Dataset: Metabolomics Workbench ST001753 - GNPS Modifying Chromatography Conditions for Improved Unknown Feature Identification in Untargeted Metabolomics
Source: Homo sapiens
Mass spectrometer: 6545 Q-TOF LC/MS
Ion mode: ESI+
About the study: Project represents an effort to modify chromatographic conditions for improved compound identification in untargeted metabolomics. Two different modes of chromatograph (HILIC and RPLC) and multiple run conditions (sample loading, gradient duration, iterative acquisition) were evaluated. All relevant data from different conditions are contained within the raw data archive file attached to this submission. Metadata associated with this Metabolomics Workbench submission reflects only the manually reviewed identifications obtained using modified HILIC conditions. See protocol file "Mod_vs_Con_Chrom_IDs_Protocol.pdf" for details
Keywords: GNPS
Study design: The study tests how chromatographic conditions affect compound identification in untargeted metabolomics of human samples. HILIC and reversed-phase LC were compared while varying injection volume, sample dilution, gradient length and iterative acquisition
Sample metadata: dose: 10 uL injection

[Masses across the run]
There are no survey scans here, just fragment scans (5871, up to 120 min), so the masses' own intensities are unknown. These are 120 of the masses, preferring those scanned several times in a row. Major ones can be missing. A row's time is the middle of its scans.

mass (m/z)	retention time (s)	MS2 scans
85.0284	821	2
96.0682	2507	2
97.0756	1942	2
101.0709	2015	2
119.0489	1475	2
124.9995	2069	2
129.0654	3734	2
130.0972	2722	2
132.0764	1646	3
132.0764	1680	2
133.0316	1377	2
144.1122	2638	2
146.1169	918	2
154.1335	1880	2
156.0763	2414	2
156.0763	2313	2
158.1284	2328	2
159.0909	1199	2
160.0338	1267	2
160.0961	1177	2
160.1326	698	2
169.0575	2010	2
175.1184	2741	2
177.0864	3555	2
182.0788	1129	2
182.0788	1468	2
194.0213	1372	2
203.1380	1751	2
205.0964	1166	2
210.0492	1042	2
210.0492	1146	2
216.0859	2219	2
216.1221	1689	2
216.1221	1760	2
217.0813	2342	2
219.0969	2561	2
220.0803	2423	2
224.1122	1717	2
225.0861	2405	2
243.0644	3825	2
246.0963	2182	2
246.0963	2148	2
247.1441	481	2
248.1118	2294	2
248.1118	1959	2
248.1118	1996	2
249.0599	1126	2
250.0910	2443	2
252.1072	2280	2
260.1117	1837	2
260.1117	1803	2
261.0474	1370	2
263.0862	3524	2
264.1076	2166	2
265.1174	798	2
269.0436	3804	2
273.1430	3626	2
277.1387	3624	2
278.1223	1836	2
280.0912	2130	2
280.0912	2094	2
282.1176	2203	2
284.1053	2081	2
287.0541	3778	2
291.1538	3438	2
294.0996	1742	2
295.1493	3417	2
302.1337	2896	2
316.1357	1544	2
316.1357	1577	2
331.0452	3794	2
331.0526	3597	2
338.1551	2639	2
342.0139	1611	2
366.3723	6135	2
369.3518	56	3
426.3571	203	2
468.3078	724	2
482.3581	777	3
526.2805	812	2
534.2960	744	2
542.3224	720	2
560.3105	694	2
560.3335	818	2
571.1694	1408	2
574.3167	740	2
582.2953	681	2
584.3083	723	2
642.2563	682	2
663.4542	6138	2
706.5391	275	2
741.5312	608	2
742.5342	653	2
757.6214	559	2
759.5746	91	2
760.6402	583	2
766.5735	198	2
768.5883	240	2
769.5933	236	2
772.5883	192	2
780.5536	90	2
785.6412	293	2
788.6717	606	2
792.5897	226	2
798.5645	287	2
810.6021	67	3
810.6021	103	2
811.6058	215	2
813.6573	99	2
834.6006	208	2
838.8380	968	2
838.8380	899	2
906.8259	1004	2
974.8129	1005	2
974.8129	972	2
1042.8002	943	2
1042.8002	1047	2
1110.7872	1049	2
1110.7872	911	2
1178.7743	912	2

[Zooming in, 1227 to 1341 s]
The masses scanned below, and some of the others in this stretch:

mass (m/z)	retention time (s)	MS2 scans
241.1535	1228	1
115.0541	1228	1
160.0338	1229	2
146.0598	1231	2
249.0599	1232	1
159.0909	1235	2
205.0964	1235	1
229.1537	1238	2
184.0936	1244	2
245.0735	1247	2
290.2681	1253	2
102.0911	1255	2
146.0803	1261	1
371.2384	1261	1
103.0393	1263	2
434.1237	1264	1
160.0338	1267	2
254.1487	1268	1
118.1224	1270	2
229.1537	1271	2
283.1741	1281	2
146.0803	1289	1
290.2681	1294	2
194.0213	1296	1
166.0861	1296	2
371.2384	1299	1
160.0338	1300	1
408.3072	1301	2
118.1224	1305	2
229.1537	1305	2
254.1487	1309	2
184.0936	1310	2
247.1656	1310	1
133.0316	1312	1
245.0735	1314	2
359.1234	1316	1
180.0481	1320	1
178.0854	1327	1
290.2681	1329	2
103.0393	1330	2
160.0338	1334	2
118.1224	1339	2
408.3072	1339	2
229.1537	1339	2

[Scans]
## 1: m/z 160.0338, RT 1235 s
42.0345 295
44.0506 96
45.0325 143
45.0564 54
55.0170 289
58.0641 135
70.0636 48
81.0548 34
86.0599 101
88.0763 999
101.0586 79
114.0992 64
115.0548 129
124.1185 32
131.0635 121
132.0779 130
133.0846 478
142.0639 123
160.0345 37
By mass alone: 115.0548 C9H7+.

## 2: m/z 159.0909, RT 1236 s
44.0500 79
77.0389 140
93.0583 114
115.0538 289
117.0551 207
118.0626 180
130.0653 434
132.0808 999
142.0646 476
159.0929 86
Likely formula C10H10N2 ([M+H]+, ion C10H11N2+).
Candidates for C10H10N2 [M+H]+, with the chance of each:
- 1,2,3,4-tetrahydropyrrolo[2,3-b]indole, c1ccc2c3c([nH]c2c1)NCC3 (0.15)
- other (0.85)
Peaks:
- 44.0500 C2H6N+
- 77.0389 C6H5+ loss of C4H6N2
- 93.0583 C6H7N+•
- 115.0538 C9H7+ loss of CH4N2
- 130.0653 C9H8N+ loss of CH3N
- 132.0808 C9H10N+ loss of HCN
- 142.0646 C10H8N+ loss of NH3
- 159.0929 precursor

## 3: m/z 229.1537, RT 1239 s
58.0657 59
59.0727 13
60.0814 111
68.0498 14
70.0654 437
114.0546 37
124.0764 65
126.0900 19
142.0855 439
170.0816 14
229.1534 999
[M]+ of C11H21N2O3; best candidate, uncertain: Tmap, CC(C(=O)N1CCCC1C(=O)[O-])[N+](C)(C)C. Class: Carboxylic acids and derivatives.
Candidates for C11H20N2O3 [M]+, with the chance of each:
- Tmap, CC(C(=O)N1CCCC1C(=O)[O-])[N+](C)(C)C (0.70)
- other (0.30)
Peaks:
- 58.0657 C3H8N+
- 60.0814 C3H10N+
- 70.0654 C4H8N+
- 114.0546 C5H8NO2+
- 124.0764 C7H10NO+
- 142.0855 C7H12NO2+ loss of C4H9NO
- 229.1534 precursor

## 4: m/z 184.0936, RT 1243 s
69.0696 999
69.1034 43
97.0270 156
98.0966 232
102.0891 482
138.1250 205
Likely formula C7H15NO3 ([M+Na]+, ion C7H15NNaO3+). A better scan would help confirm this.
Peaks:
- 69.0696 C5H9+
- 97.0270 C3H6NaO2+ loss of C4H9NO
- 98.0966 C6H12N+ loss of CH3NaO3

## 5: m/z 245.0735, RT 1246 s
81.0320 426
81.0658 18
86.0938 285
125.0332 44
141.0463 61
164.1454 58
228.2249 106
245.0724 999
Best ion formula, uncertain: C7H14N2NaO6+. A better scan would help confirm this.

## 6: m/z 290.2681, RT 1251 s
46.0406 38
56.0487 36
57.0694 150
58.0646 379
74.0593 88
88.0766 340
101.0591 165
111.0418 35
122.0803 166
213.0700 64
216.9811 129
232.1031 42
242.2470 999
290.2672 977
Tentatively N,N-bis(2-hydroxyethyl)dodecan-1-amine oxide, CCCCCCCCCCCC[N+]([O-])(CCO)CCO or a related isomer (C16H35NO3, [M+H]+). Class: Organonitrogen compounds.
Candidates for C16H35NO3 [M+H]+, with the chance of each:
- N,N-bis(2-hydroxyethyl)dodecan-1-amine oxide, CCCCCCCCCCCC[N+]([O-])(CCO)CCO (0.29)
- other (0.71)
Peaks:
- 57.0694 C4H9+
- 58.0646 C3H8N+
- 74.0593 C3H8NO+
- 88.0766 C4H10NO+
- 101.0591 C5H9O2+
- 122.0803 C4H12NO3+
- 242.2470 C15H32NO+ loss of CH4O2
- 290.2672 precursor

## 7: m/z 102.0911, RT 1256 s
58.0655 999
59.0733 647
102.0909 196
[M]+ of C5H12NO; best candidate, uncertain: Glycine betaine aldehyde, C[N+](C)(C)CC=O.
Candidates for C5H12NO [M]+, with the chance of each:
- Glycine betaine aldehyde, C[N+](C)(C)CC=O (0.51)
- other (0.49)
Peaks:
- 58.0655 C3H8N+ loss of C2H4O
- 102.0909 precursor

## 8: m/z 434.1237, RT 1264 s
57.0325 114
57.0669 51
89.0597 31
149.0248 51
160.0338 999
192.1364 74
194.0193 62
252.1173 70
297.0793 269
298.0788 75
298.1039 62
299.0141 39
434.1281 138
Tentative formulas, best first: C19H25NNaO7S+ 0.24. By mass alone: 57.0325 C3H5O+.

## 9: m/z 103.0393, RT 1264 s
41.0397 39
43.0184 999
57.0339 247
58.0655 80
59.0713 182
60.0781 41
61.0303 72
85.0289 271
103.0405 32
[M+H]+ of C4H6O3; best candidate, uncertain: Acetoacetic acid, CC(=O)CC(=O)O.
Candidates for C4H6O3 [M+H]+, with the chance of each:
- Acetoacetic acid, CC(=O)CC(=O)O (0.61)
- other (0.39)
Peaks:
- 43.0184 C2H3O+ loss of C2H4O2
- 57.0339 C3H5O+ loss of CH2O2
- 85.0289 C4H5O2+ loss of H2O

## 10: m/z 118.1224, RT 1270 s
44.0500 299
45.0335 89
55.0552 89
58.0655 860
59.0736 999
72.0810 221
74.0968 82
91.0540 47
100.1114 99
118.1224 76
Likely N,N-Diethylethanolamine, CCN(CC)CCO (C6H15NO, [M+H]+). Class: Organonitrogen compounds.
Candidates for C6H15NO [M+H]+, with the chance of each:
- N,N-Diethylethanolamine, CCN(CC)CCO (0.80)
- other (0.20)
Peaks:
- 44.0500 C2H6N+ loss of C4H10O
- 45.0335 C2H5O+ loss of C4H11N
- 55.0552 C4H7+
- 58.0655 C3H8N+ loss of C3H8O
- 72.0810 C4H10N+ loss of C2H6O
- 74.0968 C4H12N+ loss of C2H4O
- 100.1114 C6H14N+ loss of H2O
- 118.1224 precursor

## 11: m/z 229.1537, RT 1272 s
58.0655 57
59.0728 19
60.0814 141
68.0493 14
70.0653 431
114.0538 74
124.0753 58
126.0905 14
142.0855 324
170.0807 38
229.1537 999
Likely Tmap, CC(C(=O)N1CCCC1C(=O)[O-])[N+](C)(C)C (C11H21N2O3, [M]+). Class: Carboxylic acids and derivatives.
Candidates for C11H20N2O3 [M]+, with the chance of each:
- Tmap, CC(C(=O)N1CCCC1C(=O)[O-])[N+](C)(C)C (0.70)
- other (0.30)
Peaks:
- 58.0655 C3H8N+
- 60.0814 C3H10N+ protonated trimethylamine
- 70.0653 C4H8N+ pyrrolinium (proline/pyrrolidine immonium)
- 114.0538 C5H8NO2+
- 124.0753 C7H10NO+
- 142.0855 C7H12NO2+ loss of C4H9NO
- 170.0807 C8H12NO3+ loss of C3H9N
- 229.1537 precursor

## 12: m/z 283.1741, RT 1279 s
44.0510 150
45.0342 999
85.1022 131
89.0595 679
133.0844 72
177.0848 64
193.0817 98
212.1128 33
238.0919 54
[M+H]+ of C12H26O7; best candidate, uncertain: Hexaethylene glycol, OCCOCCOCCOCCOCCOCCO. Class: Organooxygen compounds.
Candidates for C12H26O7 [M+H]+, with the chance of each:
- Hexaethylene glycol, OCCOCCOCCOCCOCCOCCO (0.68)
- other (0.32)
Peaks:
- 45.0342 C2H5O+
- 85.1022 C6H13+
- 89.0595 C4H9O2+

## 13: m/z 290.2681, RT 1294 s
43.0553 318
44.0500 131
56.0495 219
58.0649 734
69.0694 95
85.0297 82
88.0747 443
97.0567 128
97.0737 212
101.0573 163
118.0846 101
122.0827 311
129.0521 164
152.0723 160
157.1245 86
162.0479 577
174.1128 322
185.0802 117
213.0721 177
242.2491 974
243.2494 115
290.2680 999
Likely formula C16H35NO3 ([M+H]+, ion C16H36NO3+).
Candidates, with the chance of each:
- 16-hydroxypalmitic acid, O=C(O)CCCCCCCCCCCCCCCO as [M+NH4]+ (0.10)
- hydroxyhexadecanoate, CCCCCCCCCCCCCCC(O)C(=O)O as [M+NH4]+ (0.04)
- N,N-bis(2-hydroxyethyl)dodecan-1-amine oxide, CCCCCCCCCCCC[N+]([O-])(CCO)CCO as [M+H]+ (0.03)
- other (0.83)
Peaks:
- 43.0553 C3H7+
- 44.0500 C2H6N+
- 56.0495 C3H6N+
- 58.0649 C3H8N+
- 69.0694 C5H9+
- 88.0747 C4H10NO+
- 242.2491 C15H32NO+ loss of CH4O2
- 290.2680 precursor

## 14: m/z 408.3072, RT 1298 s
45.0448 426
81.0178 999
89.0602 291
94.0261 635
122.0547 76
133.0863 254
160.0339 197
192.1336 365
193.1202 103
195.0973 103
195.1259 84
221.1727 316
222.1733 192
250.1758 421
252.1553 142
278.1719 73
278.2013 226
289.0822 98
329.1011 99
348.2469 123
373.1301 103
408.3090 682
By mass alone: 133.0863 C6H13O3+, 89.0602 C4H9O2+. Often a marker: 133.0863 (polyethylene glycol unit), 89.0602 (polyethylene glycol unit); isomers are possible.

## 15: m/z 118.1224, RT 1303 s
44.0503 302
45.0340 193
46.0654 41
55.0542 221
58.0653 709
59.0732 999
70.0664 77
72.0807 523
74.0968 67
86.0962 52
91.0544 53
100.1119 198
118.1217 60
Likely N,N-Diethylethanolamine, CCN(CC)CCO (C6H15NO, [M+H]+). Class: Organonitrogen compounds.
Candidates for C6H15NO [M+H]+, with the chance of each:
- N,N-Diethylethanolamine, CCN(CC)CCO (0.79)
- other (0.21)
Peaks:
- 44.0503 C2H6N+ loss of C4H10O
- 45.0340 C2H5O+ loss of C4H11N
- 46.0654 C2H8N+ loss of C4H8O
- 55.0542 C4H7+
- 58.0653 C3H8N+ loss of C3H8O
- 72.0807 C4H10N+ loss of C2H6O
- 74.0968 C4H12N+ loss of C2H4O
- 86.0962 C5H12N+ loss of CH4O
- 100.1119 C6H14N+ loss of H2O
- 118.1217 precursor

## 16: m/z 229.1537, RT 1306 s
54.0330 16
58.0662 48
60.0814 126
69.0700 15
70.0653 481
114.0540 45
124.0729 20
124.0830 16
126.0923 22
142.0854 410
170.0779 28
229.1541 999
[M]+ of C11H21N2O3; best candidate, uncertain: Tmap, CC(C(=O)N1CCCC1C(=O)[O-])[N+](C)(C)C. Class: Carboxylic acids and derivatives.
Candidates for C11H20N2O3 [M]+, with the chance of each:
- Tmap, CC(C(=O)N1CCCC1C(=O)[O-])[N+](C)(C)C (0.70)
- other (0.30)
Peaks:
- 58.0662 C3H8N+
- 60.0814 C3H10N+
- 70.0653 C4H8N+
- 114.0540 C5H8NO2+
- 126.0923 C7H12NO+
- 142.0854 C7H12NO2+ loss of C4H9NO
- 229.1541 precursor

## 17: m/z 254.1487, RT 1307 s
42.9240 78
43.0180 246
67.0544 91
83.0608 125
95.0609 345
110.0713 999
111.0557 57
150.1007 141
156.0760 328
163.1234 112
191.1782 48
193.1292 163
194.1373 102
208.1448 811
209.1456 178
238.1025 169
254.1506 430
[M+H]+ of C12H19N3O3; probably 2-(hexanoylamino)-3-(1H-imidazol-5-yl)propanoic acid, CCCCCC(=O)NC(Cc1cnc[nH]1)C(=O)O or a near isomer. Class: Carboxylic acids and derivatives.
Peaks:
- 43.0180 C2H3O+
- 67.0544 C5H7+
- 83.0608 C4H7N2+
- 95.0609 C5H7N2+
- 110.0713 C5H8N3+
- 111.0557 C5H7N2O+
- 156.0760 C6H10N3O2+ loss of C6H10O
- 163.1234 C10H15N2+ loss of C2H5NO3
- 208.1448 C11H18N3O+ loss of CH2O2
- 254.1506 precursor

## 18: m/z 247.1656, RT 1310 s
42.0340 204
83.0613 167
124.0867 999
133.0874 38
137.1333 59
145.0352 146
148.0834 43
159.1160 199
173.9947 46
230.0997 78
Composition C12H19N6+; not identified further.
Peaks:
- 42.0340 C2H4N+
- 83.0613 C4H7N2+
- 124.0867 C6H10N3+

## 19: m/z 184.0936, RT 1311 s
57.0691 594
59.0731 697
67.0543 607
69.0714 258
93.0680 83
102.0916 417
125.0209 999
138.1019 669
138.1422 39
Mass differences fit C3H9N to 125.0209. By mass alone: 138.1019 C7H12N3+, 57.0691 C4H9+.

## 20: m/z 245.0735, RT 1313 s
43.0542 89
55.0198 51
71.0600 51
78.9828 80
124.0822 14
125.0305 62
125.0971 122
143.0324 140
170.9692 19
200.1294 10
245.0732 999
[M+Na]+ of C7H14N2O6; best candidate, uncertain: Antibiotic SF 1933, NC(=O)NC(C=O)C(O)C(O)C(O)CO.

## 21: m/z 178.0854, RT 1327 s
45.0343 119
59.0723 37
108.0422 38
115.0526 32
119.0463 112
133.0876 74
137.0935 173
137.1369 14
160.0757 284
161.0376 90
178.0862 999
Likely formula C10H11NO2 ([M+H]+, ion C10H12NO2+).

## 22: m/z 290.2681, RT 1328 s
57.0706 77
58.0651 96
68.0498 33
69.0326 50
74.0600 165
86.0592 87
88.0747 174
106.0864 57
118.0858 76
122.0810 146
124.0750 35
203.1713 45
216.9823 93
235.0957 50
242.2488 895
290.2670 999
Tentatively N,N-bis(2-hydroxyethyl)dodecan-1-amine oxide, CCCCCCCCCCCC[N+]([O-])(CCO)CCO or a related isomer (C16H35NO3, [M+H]+). Class: Organonitrogen compounds.
Candidates for C16H35NO3 [M+H]+, with the chance of each:
- N,N-bis(2-hydroxyethyl)dodecan-1-amine oxide, CCCCCCCCCCCC[N+]([O-])(CCO)CCO (0.30)
- other (0.70)
Peaks:
- 57.0706 C4H9+
- 58.0651 C3H8N+
- 69.0326 C4H5O+
- 74.0600 C3H8NO+
- 86.0592 C4H8NO+
- 88.0747 C4H10NO+
- 106.0864 C4H12NO2+
- 118.0858 C5H12NO2+
- 122.0810 C4H12NO3+
- 242.2488 C15H32NO+ loss of CH4O2
- 290.2670 precursor

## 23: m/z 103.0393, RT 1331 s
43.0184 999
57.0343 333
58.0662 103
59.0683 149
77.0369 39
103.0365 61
[M+H]+ of C4H6O3; best candidate, uncertain: Acetoacetic acid, CC(=O)CC(=O)O.
Candidates for C4H6O3 [M+H]+, with the chance of each:
- Acetoacetic acid, CC(=O)CC(=O)O (0.60)
- other (0.40)
Peaks:
- 43.0184 C2H3O+ loss of C2H4O2
- 57.0343 C3H5O+ loss of CH2O2

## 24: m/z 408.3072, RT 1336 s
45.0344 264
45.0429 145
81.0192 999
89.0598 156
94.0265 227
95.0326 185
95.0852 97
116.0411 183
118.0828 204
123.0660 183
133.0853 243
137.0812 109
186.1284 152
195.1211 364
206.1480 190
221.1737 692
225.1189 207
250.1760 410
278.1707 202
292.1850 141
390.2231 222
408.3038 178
Best ion formula, uncertain: C24H42NO4+. The call may need more than this one scan.
Candidates for C24H38O4 [M+NH4]+, with the chance of each:
- 12-Ketolithocholic acid, CC(CCC(=O)O)C1CCC2C3CCC4CC(O)CCC4(C)C3CC(=O)C12C (0.26)
- 7beta-Hydroxy-12-oxo-5beta-cholan-24-oic Acid, CC(CCC(=O)O)C1CCC2C3C(O)CC4CCCCC4(C)C3CC(=O)C12C (0.03)
- 3a,7k-chenodeoxy-cholic-acid, CC(CCC(=O)O)C1CCC2C3C(=O)CC4CC(O)CCC4(C)C3CCC12C (0.03)
- other (0.68)
Peaks:
- 45.0344 C2H5O+
- 95.0852 C7H11+
- 123.0660 C4H11O4+
- 137.0812 C5H13O4+
- 186.1284 C13H16N+
- 221.1737 C11H25O4+

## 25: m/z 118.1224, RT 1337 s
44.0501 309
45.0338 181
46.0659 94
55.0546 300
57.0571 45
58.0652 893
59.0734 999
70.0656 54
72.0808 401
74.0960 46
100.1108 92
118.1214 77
Likely N,N-Diethylethanolamine, CCN(CC)CCO (C6H15NO, [M+H]+). Class: Organonitrogen compounds.
Candidates for C6H15NO [M+H]+, with the chance of each:
- N,N-Diethylethanolamine, CCN(CC)CCO (0.79)
- other (0.21)
Peaks:
- 44.0501 C2H6N+ loss of C4H10O
- 45.0338 C2H5O+ loss of C4H11N
- 46.0659 C2H8N+ loss of C4H8O
- 55.0546 C4H7+
- 58.0652 C3H8N+ loss of C3H8O
- 70.0656 C4H8N+
- 72.0808 C4H10N+ loss of C2H6O
- 74.0960 C4H12N+ loss of C2H4O
- 118.1214 precursor

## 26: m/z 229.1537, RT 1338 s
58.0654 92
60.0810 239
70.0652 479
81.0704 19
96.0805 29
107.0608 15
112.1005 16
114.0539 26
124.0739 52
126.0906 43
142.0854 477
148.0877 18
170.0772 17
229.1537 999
[M]+ of C11H21N2O3; best candidate, uncertain: Tmap, CC(C(=O)N1CCCC1C(=O)[O-])[N+](C)(C)C. Class: Carboxylic acids and derivatives.
Candidates for C11H20N2O3 [M]+, with the chance of each:
- Tmap, CC(C(=O)N1CCCC1C(=O)[O-])[N+](C)(C)C (0.70)
- other (0.30)
Peaks:
- 58.0654 C3H8N+
- 60.0810 C3H10N+
- 70.0652 C4H8N+
- 96.0805 C6H10N+
- 114.0539 C5H8NO2+
- 126.0906 C7H12NO+
- 142.0854 C7H12NO2+ loss of C4H9NO
- 229.1537 precursor

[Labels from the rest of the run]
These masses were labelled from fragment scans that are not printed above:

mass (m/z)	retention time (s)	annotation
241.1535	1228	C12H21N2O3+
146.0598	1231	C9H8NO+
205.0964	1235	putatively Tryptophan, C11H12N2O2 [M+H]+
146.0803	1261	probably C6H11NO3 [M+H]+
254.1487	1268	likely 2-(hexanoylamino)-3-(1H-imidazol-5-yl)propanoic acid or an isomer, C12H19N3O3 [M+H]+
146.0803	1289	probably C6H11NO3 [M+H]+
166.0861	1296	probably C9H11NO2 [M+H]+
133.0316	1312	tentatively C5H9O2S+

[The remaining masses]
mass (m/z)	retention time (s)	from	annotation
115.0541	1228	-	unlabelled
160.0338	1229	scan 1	unlabelled
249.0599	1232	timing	probably [M+2Na-H]+ of the molecule that gives 205.0964 (putatively Tryptophan)
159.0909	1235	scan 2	probably C10H10N2 [M+H]+
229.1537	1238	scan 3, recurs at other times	tentatively Tmap, C11H21N2O3 [M]+ (perhaps background, or a peak's tail)
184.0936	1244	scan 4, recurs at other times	probably C7H15NO3 [M+Na]+ (perhaps background, or a peak's tail)
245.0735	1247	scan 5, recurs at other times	tentatively C7H14N2NaO6+ (perhaps background, or a peak's tail)
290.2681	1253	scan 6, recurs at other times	tentatively N,N-bis(2-hydroxyethyl)dodecan-1-amine oxide or an isomer, C16H35NO3 [M+H]+, usually a lab contaminant (perhaps background, or a peak's tail)
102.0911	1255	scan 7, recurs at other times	tentatively Glycine betaine aldehyde, C5H12NO [M]+ (perhaps background, or a peak's tail)
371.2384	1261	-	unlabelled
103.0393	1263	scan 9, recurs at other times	tentatively Acetoacetic acid, C4H6O3 [M+H]+ (perhaps background, or a peak's tail)
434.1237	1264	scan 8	unlabelled
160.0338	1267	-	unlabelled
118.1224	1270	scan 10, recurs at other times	likely N,N-Diethylethanolamine, C6H15NO [M+H]+, usually a lab contaminant (perhaps background, or a peak's tail)
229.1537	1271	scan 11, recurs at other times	likely Tmap, C11H21N2O3 [M]+ (perhaps background, or a peak's tail)
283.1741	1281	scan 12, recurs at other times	tentatively Hexaethylene glycol, C12H26O7 [M+H]+, usually a lab contaminant (perhaps background, or a peak's tail)
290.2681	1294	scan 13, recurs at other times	probably C16H35NO3 [M+H]+ (perhaps background, or a peak's tail)
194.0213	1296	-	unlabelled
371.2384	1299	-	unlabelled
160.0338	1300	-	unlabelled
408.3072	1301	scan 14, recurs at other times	unlabelled (perhaps background, or a peak's tail)
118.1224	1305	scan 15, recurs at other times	likely N,N-Diethylethanolamine, C6H15NO [M+H]+, usually a lab contaminant (perhaps background, or a peak's tail)
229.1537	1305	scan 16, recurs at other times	tentatively Tmap, C11H21N2O3 [M]+ (perhaps background, or a peak's tail)
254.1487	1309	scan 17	likely 2-(hexanoylamino)-3-(1H-imidazol-5-yl)propanoic acid or an isomer, C12H19N3O3 [M+H]+
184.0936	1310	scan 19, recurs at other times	unlabelled (perhaps background, or a peak's tail)
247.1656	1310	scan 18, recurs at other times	C12H19N6+ (perhaps background, or a peak's tail)
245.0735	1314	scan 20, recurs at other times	tentatively Antibiotic SF 1933, C7H14N2O6 [M+Na]+ (perhaps background, or a peak's tail)
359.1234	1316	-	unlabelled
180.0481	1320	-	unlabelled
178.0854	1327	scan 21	probably C10H11NO2 [M+H]+
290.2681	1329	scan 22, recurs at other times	tentatively N,N-bis(2-hydroxyethyl)dodecan-1-amine oxide or an isomer, C16H35NO3 [M+H]+, usually a lab contaminant (perhaps background, or a peak's tail)
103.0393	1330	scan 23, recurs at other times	tentatively Acetoacetic acid, C4H6O3 [M+H]+ (perhaps background, or a peak's tail)
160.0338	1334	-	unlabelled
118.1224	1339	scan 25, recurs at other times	likely N,N-Diethylethanolamine, C6H15NO [M+H]+, usually a lab contaminant (perhaps background, or a peak's tail)
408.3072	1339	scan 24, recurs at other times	tentatively C24H42NO4+ (perhaps background, or a peak's tail)
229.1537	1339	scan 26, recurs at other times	tentatively Tmap, C11H21N2O3 [M]+ (perhaps background, or a peak's tail)

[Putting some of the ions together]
- At 1235 s, 2 masses probably come from one molecule, putatively Tryptophan (C11H12N2O2): 205.0964 [M+H]+ and 249.0599 [M+2Na-H]+.